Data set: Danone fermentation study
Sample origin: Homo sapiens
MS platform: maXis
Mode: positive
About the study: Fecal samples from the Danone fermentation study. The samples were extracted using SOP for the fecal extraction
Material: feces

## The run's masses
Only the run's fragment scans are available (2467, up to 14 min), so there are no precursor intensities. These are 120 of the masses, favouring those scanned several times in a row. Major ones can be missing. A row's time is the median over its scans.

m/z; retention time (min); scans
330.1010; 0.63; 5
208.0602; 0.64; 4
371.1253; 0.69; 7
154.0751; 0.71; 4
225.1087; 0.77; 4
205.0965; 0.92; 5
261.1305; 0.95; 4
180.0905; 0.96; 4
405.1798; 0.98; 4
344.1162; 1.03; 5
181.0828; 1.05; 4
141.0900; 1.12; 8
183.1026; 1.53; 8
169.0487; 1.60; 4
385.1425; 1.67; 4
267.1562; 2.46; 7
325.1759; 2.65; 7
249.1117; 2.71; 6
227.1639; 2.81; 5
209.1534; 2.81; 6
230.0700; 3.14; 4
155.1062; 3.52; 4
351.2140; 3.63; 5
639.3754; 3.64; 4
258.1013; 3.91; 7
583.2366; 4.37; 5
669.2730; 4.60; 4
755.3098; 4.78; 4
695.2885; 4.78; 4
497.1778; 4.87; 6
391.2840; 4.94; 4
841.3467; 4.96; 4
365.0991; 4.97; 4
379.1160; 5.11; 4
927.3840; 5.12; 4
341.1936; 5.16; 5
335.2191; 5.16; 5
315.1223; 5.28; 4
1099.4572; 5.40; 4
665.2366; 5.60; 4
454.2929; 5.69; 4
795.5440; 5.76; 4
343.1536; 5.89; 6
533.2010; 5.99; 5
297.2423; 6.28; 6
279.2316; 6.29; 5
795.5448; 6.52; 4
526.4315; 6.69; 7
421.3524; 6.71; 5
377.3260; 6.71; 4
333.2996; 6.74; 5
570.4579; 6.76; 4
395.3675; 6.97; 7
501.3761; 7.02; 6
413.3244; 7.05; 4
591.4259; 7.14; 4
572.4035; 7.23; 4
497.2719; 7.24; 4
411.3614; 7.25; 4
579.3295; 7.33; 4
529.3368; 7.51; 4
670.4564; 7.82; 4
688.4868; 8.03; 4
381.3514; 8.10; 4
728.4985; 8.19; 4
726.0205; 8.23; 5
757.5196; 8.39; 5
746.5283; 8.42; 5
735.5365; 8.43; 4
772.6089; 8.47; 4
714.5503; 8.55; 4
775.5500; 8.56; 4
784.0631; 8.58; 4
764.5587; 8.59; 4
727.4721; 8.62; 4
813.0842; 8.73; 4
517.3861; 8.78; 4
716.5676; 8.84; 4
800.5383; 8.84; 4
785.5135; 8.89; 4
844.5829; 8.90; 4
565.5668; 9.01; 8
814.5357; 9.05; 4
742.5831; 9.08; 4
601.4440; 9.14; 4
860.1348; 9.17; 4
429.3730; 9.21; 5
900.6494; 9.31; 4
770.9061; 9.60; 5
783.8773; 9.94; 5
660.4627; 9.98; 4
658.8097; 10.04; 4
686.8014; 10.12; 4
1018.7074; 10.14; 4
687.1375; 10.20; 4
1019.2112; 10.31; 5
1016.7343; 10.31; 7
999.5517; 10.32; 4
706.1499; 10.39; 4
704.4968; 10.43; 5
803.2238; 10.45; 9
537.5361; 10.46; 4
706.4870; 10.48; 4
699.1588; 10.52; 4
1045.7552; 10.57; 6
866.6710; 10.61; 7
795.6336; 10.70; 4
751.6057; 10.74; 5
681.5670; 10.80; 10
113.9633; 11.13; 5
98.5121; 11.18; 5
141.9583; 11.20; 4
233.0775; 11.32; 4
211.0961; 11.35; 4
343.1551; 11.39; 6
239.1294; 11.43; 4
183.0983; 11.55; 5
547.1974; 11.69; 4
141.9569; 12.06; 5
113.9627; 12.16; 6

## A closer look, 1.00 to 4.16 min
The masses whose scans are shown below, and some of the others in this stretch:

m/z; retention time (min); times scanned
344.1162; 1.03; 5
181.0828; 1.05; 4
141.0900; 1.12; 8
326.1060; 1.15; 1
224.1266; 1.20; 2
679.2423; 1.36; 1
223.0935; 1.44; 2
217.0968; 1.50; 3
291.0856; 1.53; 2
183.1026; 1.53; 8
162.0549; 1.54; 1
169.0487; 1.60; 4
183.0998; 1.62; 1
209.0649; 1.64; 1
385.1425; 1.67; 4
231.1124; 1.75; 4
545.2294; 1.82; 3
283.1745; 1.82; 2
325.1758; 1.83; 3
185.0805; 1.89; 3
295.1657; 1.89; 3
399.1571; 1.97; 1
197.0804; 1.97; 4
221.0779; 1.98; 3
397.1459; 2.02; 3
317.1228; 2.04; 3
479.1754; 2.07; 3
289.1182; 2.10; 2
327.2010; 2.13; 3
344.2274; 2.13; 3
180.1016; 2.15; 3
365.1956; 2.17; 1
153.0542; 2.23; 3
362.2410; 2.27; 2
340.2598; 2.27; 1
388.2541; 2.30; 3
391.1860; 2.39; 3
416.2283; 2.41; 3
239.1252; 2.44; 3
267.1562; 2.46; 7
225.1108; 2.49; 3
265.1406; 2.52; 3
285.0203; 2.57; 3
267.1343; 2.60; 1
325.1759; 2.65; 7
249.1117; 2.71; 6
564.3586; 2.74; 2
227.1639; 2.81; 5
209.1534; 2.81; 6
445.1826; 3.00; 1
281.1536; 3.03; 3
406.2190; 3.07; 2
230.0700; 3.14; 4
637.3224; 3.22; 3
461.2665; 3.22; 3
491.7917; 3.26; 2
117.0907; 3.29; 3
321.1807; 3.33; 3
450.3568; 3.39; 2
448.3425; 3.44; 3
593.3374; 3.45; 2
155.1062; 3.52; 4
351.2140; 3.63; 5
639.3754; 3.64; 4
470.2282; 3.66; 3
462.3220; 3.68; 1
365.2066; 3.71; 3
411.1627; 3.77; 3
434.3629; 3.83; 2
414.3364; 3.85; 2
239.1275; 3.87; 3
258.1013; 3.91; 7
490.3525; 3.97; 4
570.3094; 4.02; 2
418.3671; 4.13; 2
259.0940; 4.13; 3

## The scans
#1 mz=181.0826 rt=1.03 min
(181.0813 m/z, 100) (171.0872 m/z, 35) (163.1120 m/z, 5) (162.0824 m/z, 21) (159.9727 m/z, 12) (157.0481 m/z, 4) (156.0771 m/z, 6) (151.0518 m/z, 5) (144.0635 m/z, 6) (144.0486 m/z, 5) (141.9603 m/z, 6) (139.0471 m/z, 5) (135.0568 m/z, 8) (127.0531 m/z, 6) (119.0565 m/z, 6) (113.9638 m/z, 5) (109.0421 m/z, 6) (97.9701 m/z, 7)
Reads as inorganic or metal-containing ion. A better scan would help confirm this.

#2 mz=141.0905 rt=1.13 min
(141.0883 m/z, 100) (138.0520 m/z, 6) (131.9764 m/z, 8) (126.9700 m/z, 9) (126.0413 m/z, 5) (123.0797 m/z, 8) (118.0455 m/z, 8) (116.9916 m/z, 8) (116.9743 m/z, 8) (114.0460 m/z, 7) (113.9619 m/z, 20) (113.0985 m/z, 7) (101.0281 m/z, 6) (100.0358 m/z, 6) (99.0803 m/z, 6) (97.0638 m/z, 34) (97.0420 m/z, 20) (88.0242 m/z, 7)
Losses from the precursor: H2O to 123.0797, C2H2O to 99.0803. By mass alone: 99.0803 C6H11O+. No formula scored well. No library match.

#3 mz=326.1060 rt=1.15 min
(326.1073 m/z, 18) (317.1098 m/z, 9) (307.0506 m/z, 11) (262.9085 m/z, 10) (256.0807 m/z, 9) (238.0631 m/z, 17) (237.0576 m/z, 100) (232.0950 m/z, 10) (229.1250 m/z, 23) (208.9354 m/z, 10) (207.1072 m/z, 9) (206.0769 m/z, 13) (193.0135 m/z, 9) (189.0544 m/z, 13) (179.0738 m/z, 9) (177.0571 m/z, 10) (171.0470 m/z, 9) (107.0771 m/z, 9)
Ion formula probably C15H20NO5S+.
Peaks: 171.0470 C8H11O2S+ (loss of C7H9NO3); 177.0571 C7H13O3S+ (loss of C8H7NO2); 179.0738 C7H15O3S+ (loss of C8H5NO2); 189.0544 C11H9O3+ (loss of C4H11NO2S); 193.0135 C9H5O5+ (loss of C6H15NS); 232.0950 C13H14NO3+ (loss of C2H6O2S); 237.0576 C12H13O3S+ (loss of C3H7NO2); 326.1073 C15H20NO5S+ precursor

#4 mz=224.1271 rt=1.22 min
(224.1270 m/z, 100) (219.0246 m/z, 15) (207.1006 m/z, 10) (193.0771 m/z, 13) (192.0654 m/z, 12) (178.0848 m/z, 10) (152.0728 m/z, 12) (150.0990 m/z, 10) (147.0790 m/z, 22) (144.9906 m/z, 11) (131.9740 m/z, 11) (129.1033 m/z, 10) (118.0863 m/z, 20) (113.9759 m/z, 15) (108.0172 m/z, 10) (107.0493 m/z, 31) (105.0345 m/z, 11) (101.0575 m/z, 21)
Losses from the precursor: NH3 to 207.1006, C2H6O to 178.0848. By mass alone: 118.0863 C5H12NO2+, 107.0493 C7H7O+. No formula scored well. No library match.

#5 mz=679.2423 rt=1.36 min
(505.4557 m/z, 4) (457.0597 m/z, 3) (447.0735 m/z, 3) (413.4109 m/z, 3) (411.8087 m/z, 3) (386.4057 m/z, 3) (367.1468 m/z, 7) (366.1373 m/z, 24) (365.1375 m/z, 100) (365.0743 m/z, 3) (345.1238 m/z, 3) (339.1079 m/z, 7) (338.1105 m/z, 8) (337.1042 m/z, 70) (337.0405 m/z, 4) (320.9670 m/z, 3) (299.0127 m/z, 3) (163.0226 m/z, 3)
Ion C35H35N8O5S+, likely [M+H]+ of C35H34N8O5S; structure open. A better scan would help confirm this.
Ranked candidates for C35H34N8O5S [M+H]+: 0.22 [C-]#[N+]C(=Cc1cc2c(s1)-c1ccc(N(C)CCOC(=O)NCc3ccc(COc4nc(N)nc5nc[nH]c45)cc3)cc1C2(C)C)C(=O)OC; 0.08 COC(=O)C(C#N)=Cc1cc2c(s1)-c1ccc(N(C)CCOC(=O)NCc3ccc(COc4nc(N)nc5nc[nH]c45)cc3)cc1C2(C)C; 0.70 something else

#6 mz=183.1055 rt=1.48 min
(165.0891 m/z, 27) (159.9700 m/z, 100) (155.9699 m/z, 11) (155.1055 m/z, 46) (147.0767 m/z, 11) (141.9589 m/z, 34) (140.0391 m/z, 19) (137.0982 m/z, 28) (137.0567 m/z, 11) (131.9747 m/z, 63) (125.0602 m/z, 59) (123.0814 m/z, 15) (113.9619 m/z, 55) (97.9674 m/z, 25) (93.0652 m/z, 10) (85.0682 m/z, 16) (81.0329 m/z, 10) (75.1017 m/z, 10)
Reads as inorganic or metal-containing ion. A better scan would help confirm this.

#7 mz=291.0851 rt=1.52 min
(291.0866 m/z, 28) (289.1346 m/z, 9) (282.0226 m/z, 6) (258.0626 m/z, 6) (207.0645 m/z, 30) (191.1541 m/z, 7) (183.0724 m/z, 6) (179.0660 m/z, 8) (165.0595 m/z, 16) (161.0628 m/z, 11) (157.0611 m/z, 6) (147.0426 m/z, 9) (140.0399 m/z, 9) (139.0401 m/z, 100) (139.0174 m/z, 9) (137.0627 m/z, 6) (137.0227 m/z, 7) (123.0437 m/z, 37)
Tentatively epicatechin, Oc1cc(O)c2c(c1)OC(c1ccc(O)c(O)c1)C(O)C2 (C15H14O6, [M+H]+).

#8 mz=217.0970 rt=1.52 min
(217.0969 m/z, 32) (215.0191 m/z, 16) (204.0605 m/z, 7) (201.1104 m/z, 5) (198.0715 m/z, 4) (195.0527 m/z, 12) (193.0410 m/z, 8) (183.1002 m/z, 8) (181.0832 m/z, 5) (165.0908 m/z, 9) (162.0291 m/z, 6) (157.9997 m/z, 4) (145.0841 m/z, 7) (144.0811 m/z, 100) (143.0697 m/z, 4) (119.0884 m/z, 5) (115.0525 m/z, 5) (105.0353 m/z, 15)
Ion C12H13N2O2+, likely [M+H]+ of C12H12N2O2; structure open.
Peaks: 144.0811 C10H10N+ (loss of C2H3NO2); 217.0969 C12H13N2O2+ precursor

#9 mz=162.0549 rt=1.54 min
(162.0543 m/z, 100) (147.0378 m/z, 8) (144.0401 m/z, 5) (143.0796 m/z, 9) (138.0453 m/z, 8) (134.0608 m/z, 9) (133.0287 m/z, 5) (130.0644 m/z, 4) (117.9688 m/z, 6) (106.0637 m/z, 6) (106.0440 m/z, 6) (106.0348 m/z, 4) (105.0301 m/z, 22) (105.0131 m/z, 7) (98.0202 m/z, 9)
Ion formula C9H8NO2+; adduct and structure open.

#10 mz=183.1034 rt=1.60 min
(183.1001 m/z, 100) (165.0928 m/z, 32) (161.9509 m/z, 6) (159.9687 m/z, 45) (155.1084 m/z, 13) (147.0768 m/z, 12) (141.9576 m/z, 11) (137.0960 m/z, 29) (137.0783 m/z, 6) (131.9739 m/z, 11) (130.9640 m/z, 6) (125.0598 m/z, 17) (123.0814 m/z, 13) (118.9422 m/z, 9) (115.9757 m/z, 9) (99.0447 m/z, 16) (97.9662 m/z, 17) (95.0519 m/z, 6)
Losses from the precursor: H2O to 165.0928, CO to 155.1084, C2H4O2 to 123.0814. By mass alone: 137.0960 C9H13O+, 125.0598 C7H9O2+, 99.0447 C5H7O2+. No formula scored well. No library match.

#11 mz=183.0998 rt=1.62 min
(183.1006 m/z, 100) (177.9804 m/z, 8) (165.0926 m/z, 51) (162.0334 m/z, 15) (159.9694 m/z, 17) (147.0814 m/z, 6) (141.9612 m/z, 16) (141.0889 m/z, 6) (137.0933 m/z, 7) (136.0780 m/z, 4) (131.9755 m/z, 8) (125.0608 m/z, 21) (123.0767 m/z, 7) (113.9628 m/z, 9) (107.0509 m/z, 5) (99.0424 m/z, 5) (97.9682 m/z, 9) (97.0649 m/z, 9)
Losses from the precursor: C2H2O to 141.0889, CH2O2 to 137.0933. By mass alone: 97.0649 C6H9O+. No formula scored well. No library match.

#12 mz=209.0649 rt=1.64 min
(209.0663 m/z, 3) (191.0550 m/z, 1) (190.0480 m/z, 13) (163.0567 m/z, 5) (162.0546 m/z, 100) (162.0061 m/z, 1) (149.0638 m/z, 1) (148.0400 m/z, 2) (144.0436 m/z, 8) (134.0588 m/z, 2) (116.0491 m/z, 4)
Ion C10H10NO4+, likely [M+H]+ of C10H9NO4; structure open. The selected precursor is its M+1 isotope peak.

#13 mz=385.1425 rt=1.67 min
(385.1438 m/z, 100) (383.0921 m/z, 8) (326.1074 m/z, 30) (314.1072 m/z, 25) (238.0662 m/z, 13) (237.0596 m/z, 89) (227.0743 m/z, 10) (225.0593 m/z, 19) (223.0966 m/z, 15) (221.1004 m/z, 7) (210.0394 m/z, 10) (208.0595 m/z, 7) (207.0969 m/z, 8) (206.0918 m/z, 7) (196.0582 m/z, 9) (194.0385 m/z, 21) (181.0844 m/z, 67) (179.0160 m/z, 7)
Ion formula probably C17H25N2O6S+.
Peaks: 179.0160 C9H7O2S+; 181.0844 C10H13O3+; 194.0385 C10H10O2S+•; 207.0969 C7H15N2O5+ (loss of C10H10OS); 208.0595 C10H10NO4+ (loss of C7H15NO2S); 210.0394 C9H8NO5+ (loss of C8H17NOS); 221.1004 C9H17O6+ (loss of C8H8N2S); 223.0966 C12H15O4+ (loss of C5H10N2O2S); 225.0593 C14H11NS+•; 227.0743 C11H15O3S+ (loss of C6H10N2O3); 237.0596 C15H11NS+•; 238.0662 C12H14O3S+•; 314.1072 C17H18N2O2S+•; 385.1438 C17H25N2O6S+ precursor

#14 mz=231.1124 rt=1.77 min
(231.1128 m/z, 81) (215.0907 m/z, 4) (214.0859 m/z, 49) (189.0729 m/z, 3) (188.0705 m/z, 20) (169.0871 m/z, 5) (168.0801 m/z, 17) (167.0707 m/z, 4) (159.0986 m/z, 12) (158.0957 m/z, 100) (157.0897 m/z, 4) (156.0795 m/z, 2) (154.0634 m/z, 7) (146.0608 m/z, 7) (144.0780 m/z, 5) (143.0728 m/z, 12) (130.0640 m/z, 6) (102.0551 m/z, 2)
Neutral formula C13H14N2O2 ([M+H]+); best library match Tetrahydroharman-3-carboxylic acid, SMILES CC1NC(C(=O)O)Cc2c1[nH]c1ccccc21. (Harmala alkaloids).
Peaks: 102.0551 C4H8NO2+ (loss of C9H7N); 130.0640 C9H8N+ indolylmethyl (quinolinium); 143.0728 C10H9N+•; 158.0957 C11H12N+ (loss of C2H3NO2); 168.0801 C12H10N+ (loss of CH5NO2); 188.0705 C11H10NO2+ (loss of C2H5N); 214.0859 C13H12NO2+ (loss of NH3); 231.1128 C13H15N2O2+ precursor

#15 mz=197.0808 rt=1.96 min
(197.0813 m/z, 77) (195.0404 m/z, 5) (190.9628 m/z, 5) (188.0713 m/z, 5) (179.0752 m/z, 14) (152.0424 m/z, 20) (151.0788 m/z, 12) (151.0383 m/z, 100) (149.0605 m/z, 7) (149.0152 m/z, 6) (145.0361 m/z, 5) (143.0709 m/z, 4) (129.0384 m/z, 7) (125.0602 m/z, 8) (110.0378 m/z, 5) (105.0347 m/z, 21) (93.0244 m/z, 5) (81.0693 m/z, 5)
Ion C10H13O4+, likely [M+H]+ of C10H12O4; structure open.
Peaks: 81.0693 C6H9+ (loss of C4H4O4); 125.0602 C7H9O2+ (loss of C3H4O2); 151.0383 C8H7O3+ (loss of C2H6O); 197.0813 C10H13O4+ precursor

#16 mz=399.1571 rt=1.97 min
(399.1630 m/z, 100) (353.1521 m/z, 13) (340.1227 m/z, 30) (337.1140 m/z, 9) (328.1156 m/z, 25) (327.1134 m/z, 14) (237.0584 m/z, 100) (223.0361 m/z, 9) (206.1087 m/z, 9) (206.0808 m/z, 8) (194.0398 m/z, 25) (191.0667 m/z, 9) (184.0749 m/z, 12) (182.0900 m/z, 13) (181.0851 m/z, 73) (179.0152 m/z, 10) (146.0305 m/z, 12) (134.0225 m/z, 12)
Losses from the precursor: CH2O2 to 353.1521. No formula scored well. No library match.

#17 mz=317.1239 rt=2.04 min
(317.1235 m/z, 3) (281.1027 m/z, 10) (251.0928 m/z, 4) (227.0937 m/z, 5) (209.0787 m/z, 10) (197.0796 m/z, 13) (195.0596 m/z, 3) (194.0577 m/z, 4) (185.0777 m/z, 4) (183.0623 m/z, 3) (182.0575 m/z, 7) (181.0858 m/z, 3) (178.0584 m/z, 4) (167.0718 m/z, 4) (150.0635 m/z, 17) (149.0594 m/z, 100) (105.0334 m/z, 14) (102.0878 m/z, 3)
Ion formula C14H21O8+; adduct and structure open. May be an in-source fragment.
Peaks: 105.0334 C7H5O+; 149.0594 C9H9O2+ (loss of C5H12O6); 197.0796 C10H13O4+ (loss of C4H8O4); 281.1027 C14H17O6+ (loss of 2 H2O); 317.1235 C14H21O8+ precursor

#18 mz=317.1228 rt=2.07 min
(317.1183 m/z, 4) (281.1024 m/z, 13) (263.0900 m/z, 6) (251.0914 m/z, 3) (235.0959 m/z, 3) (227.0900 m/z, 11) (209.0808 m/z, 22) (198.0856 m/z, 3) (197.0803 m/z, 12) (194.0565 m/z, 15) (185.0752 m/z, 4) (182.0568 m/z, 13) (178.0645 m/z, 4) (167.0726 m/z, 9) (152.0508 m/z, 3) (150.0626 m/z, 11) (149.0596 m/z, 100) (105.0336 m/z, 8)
Ion formula C14H21O8+; adduct and structure open. May be an in-source fragment.
Peaks: 105.0336 C7H5O+; 149.0596 C9H9O2+ (loss of C5H12O6); 182.0568 C9H10O4+•; 194.0565 C10H10O4+•; 197.0803 C10H13O4+ (loss of C4H8O4); 209.0808 C11H13O4+ (loss of C3H8O4); 227.0900 C11H15O5+ (loss of C3H6O3); 263.0900 C14H15O5+ (loss of 3 H2O); 281.1024 C14H17O6+ (loss of 2 H2O)

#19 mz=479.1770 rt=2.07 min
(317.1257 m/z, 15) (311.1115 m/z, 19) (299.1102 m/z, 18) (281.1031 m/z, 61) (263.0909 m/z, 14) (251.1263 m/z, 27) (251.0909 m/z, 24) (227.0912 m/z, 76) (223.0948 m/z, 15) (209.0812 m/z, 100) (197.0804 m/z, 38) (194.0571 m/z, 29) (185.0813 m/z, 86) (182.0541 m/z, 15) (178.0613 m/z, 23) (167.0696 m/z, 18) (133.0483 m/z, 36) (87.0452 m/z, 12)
C20H30O13, [M+H]+: Kelampayoside A or an isomer (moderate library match). COc1cc(OC2OC(COC3OCC(O)(CO)C3O)C(O)C(O)C2O)cc(OC)c1OC. Class: Organic oxygen compounds / Organooxygen compounds.
Peaks: 133.0483 C5H9O4+; 167.0696 C9H11O3+; 178.0613 C10H10O3+•; 185.0813 C9H13O4+; 194.0571 C10H10O4+•; 197.0804 C10H13O4+; 209.0812 C11H13O4+; 223.0948 C12H15O4+; 227.0912 C11H15O5+; 251.0909 C13H15O5+; 263.0909 C14H15O5+; 299.1102 C14H19O7+ (loss of C6H12O6); 311.1115 C15H19O7+ (loss of C5H12O6)

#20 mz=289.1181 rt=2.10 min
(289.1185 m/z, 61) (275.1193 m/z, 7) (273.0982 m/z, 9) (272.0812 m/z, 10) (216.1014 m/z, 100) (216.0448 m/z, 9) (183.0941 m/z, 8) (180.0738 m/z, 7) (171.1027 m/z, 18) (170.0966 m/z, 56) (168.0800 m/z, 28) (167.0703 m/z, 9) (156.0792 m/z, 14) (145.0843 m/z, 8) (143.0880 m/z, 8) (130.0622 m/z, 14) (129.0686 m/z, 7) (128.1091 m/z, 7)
Ion C15H17N2O4+, likely [M+H]+ of C15H16N2O4; structure open.
Peaks: 129.0686 C10H9+ (loss of C5H8N2O4); 167.0703 C9H11O3+ (loss of C6H6N2O); 168.0800 C12H10N+ (loss of C3H7NO4); 170.0966 C12H12N+ (loss of C3H5NO4); 216.1014 C13H14NO2+ (loss of C2H3NO2); 289.1185 C15H17N2O4+ precursor

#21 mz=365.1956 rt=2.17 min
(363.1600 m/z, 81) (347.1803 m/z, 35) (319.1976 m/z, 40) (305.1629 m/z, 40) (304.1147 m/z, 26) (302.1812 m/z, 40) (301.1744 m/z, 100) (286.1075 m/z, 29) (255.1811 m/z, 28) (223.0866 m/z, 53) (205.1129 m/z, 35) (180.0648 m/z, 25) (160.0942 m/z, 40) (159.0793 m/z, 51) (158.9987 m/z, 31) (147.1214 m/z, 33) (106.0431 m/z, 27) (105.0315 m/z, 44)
Ion formula probably C20H29O6+. A better scan would help confirm this.

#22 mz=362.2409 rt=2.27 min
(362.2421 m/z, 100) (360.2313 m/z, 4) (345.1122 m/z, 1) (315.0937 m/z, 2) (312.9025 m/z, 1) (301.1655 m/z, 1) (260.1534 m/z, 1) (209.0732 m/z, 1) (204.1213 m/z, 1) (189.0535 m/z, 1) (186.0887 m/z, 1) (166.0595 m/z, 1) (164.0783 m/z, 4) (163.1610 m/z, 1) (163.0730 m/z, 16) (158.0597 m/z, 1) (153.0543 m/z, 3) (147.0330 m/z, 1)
Ion formula probably C18H33N3NaO3+. This ion alone may not settle the call.
Peaks: 153.0543 C8H9O3+; 158.0597 C10H8NO+; 163.0730 C8H12NaO2+ (loss of C10H21N3O); 186.0887 C10H13NNaO+ (loss of C8H20N2O2); 189.0535 C11H9O3+; 362.2421 C18H33N3NaO3+ precursor

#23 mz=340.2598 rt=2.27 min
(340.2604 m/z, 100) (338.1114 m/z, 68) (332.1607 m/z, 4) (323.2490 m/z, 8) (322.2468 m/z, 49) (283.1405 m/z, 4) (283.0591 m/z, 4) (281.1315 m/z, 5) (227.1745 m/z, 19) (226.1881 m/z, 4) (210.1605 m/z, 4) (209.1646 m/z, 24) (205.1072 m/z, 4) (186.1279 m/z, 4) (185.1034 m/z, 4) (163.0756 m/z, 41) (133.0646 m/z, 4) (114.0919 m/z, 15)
Ion formula probably C18H34N3O3+. A better scan would help confirm this.
Ranked candidates for C18H33N3O3 [M+H]+: 0.27 O=C1CCCCCNC(=O)CCCCCNC(=O)CCCCCN1; 0.73 something else
Peaks: 114.0919 C6H12NO+; 133.0646 C9H9O+; 163.0756 C10H11O2+; 186.1279 C13H16N+; 209.1646 C12H21N2O+ (loss of C6H13NO2); 227.1745 C12H23N2O2+ (loss of C6H11NO); 322.2468 C18H32N3O2+ (loss of H2O); 340.2604 C18H34N3O3+ precursor

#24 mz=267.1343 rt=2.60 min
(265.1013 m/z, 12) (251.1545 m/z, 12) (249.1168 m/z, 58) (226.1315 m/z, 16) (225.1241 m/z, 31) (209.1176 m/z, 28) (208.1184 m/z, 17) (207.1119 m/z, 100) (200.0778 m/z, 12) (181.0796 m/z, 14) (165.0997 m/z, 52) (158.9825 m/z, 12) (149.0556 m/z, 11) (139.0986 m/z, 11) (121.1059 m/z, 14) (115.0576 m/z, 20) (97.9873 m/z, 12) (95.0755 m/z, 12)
Ion formula probably C13H19N2O4+. This ion alone may not settle the call.

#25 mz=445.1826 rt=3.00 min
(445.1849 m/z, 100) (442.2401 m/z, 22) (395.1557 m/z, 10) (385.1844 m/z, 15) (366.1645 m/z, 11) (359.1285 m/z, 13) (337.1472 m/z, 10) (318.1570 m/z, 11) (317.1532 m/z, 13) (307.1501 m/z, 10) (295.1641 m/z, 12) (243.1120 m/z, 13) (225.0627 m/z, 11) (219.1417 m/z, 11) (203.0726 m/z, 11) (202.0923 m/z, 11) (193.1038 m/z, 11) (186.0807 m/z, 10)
Ion formula probably C22H30NaO8+. A better scan would help confirm this.

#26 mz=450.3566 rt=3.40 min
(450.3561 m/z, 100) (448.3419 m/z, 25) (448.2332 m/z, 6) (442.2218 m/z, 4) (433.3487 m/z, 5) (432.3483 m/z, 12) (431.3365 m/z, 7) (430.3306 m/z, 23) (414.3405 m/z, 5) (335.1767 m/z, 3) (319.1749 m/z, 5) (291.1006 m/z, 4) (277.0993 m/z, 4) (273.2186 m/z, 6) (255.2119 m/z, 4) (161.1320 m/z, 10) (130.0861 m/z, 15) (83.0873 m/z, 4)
Ion formula probably C27H48NO4+.

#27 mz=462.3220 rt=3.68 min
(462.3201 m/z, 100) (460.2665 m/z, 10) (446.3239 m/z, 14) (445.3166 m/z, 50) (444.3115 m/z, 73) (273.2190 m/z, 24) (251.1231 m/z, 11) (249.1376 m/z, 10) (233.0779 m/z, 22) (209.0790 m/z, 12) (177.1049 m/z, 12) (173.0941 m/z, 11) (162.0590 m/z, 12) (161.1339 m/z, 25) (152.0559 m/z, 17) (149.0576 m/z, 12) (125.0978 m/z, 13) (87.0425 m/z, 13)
Ion formula C27H44NO5+; adduct and structure open.

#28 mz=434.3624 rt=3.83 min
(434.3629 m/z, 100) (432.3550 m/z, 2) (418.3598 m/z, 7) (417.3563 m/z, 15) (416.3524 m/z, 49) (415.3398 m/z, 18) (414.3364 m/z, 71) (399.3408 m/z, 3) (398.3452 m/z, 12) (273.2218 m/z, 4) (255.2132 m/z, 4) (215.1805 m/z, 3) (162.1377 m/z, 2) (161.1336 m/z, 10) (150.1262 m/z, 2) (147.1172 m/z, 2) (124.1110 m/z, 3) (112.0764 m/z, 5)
Ion formula probably C27H48NO3+. This ion alone may not settle the call.

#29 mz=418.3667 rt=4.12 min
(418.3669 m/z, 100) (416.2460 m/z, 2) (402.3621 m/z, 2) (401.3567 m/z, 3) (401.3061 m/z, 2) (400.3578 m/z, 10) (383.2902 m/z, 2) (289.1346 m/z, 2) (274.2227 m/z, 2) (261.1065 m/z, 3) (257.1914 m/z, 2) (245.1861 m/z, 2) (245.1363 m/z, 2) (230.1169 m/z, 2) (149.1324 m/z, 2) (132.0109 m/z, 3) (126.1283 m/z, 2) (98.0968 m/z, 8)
Ion formula C27H48NO2+; adduct and structure open.

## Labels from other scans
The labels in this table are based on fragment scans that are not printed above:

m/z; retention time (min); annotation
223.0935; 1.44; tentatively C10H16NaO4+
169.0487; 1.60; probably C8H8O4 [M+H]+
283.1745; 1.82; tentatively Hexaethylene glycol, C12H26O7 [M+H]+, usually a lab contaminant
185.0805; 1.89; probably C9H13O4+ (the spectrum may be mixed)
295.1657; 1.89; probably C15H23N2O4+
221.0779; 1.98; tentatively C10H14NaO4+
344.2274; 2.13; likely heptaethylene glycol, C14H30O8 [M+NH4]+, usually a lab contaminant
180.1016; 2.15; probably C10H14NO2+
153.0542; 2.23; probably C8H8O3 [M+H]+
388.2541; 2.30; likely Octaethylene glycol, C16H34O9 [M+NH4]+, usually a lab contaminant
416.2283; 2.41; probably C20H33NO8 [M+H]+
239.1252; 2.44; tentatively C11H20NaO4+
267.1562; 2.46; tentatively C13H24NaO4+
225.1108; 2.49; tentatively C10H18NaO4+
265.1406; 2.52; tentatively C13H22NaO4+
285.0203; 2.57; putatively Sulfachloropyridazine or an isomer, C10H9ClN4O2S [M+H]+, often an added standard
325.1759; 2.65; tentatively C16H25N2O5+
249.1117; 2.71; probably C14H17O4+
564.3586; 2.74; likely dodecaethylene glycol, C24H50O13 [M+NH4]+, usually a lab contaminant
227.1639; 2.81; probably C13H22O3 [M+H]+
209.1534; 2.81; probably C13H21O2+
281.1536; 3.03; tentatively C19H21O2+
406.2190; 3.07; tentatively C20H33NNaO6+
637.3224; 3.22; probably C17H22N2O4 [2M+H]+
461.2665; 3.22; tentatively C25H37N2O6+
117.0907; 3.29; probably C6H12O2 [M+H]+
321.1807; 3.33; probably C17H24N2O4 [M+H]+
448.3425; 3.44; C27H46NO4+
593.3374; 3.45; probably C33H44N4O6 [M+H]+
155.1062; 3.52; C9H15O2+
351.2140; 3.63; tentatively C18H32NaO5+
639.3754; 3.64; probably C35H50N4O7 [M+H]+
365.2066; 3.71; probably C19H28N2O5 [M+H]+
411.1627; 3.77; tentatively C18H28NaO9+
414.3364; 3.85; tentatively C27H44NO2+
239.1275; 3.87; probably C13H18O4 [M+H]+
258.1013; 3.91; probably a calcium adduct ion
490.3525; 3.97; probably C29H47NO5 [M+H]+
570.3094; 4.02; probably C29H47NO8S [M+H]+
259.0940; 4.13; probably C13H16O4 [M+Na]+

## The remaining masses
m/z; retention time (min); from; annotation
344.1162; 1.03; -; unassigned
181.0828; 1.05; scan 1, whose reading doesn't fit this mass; unassigned
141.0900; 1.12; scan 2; unassigned
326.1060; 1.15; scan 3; tentatively C15H20NO5S+
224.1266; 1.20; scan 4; unassigned
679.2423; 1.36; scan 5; probably C35H34N8O5S [M+H]+
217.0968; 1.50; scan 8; probably C12H12N2O2 [M+H]+
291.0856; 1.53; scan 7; tentatively epicatechin, C15H14O6 [M+H]+
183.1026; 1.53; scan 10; unassigned
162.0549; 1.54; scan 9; probably C9H8NO2+
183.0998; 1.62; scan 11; unassigned
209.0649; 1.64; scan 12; perhaps an isotope peak of C10H10NO4+
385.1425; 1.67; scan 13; tentatively C17H25N2O6S+
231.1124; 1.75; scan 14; putatively Tetrahydroharman-3-carboxylic acid, C13H14N2O2 [M+H]+
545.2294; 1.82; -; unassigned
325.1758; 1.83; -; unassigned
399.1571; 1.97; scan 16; unassigned
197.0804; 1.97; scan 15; probably C10H12O4 [M+H]+
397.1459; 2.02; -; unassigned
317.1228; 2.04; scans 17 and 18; probably C14H21O8+
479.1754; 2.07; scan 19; tentatively Kelampayoside A or an isomer, C20H30O13 [M+H]+
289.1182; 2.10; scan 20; probably C15H16N2O4 [M+H]+
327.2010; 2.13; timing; probably [M+H]+ of the molecule that gives 344.2274 (likely heptaethylene glycol), usually a lab contaminant
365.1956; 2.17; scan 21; tentatively C20H29O6+
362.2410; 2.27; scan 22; tentatively C18H33N3NaO3+
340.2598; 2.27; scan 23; tentatively C18H34N3O3+
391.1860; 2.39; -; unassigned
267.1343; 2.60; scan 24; tentatively C13H19N2O4+
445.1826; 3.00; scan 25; tentatively C22H30NaO8+
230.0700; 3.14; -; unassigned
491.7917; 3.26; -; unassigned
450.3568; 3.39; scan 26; tentatively C27H48NO4+
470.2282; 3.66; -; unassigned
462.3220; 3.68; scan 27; probably C27H44NO5+
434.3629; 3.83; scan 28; tentatively C27H48NO3+
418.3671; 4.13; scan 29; probably C27H48NO2+

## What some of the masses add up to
- At 2.13 min, 2 masses probably come from one molecule, likely heptaethylene glycol (C14H30O8), usually a lab contaminant: 344.2274 [M+NH4]+ and 327.2010 [M+H]+.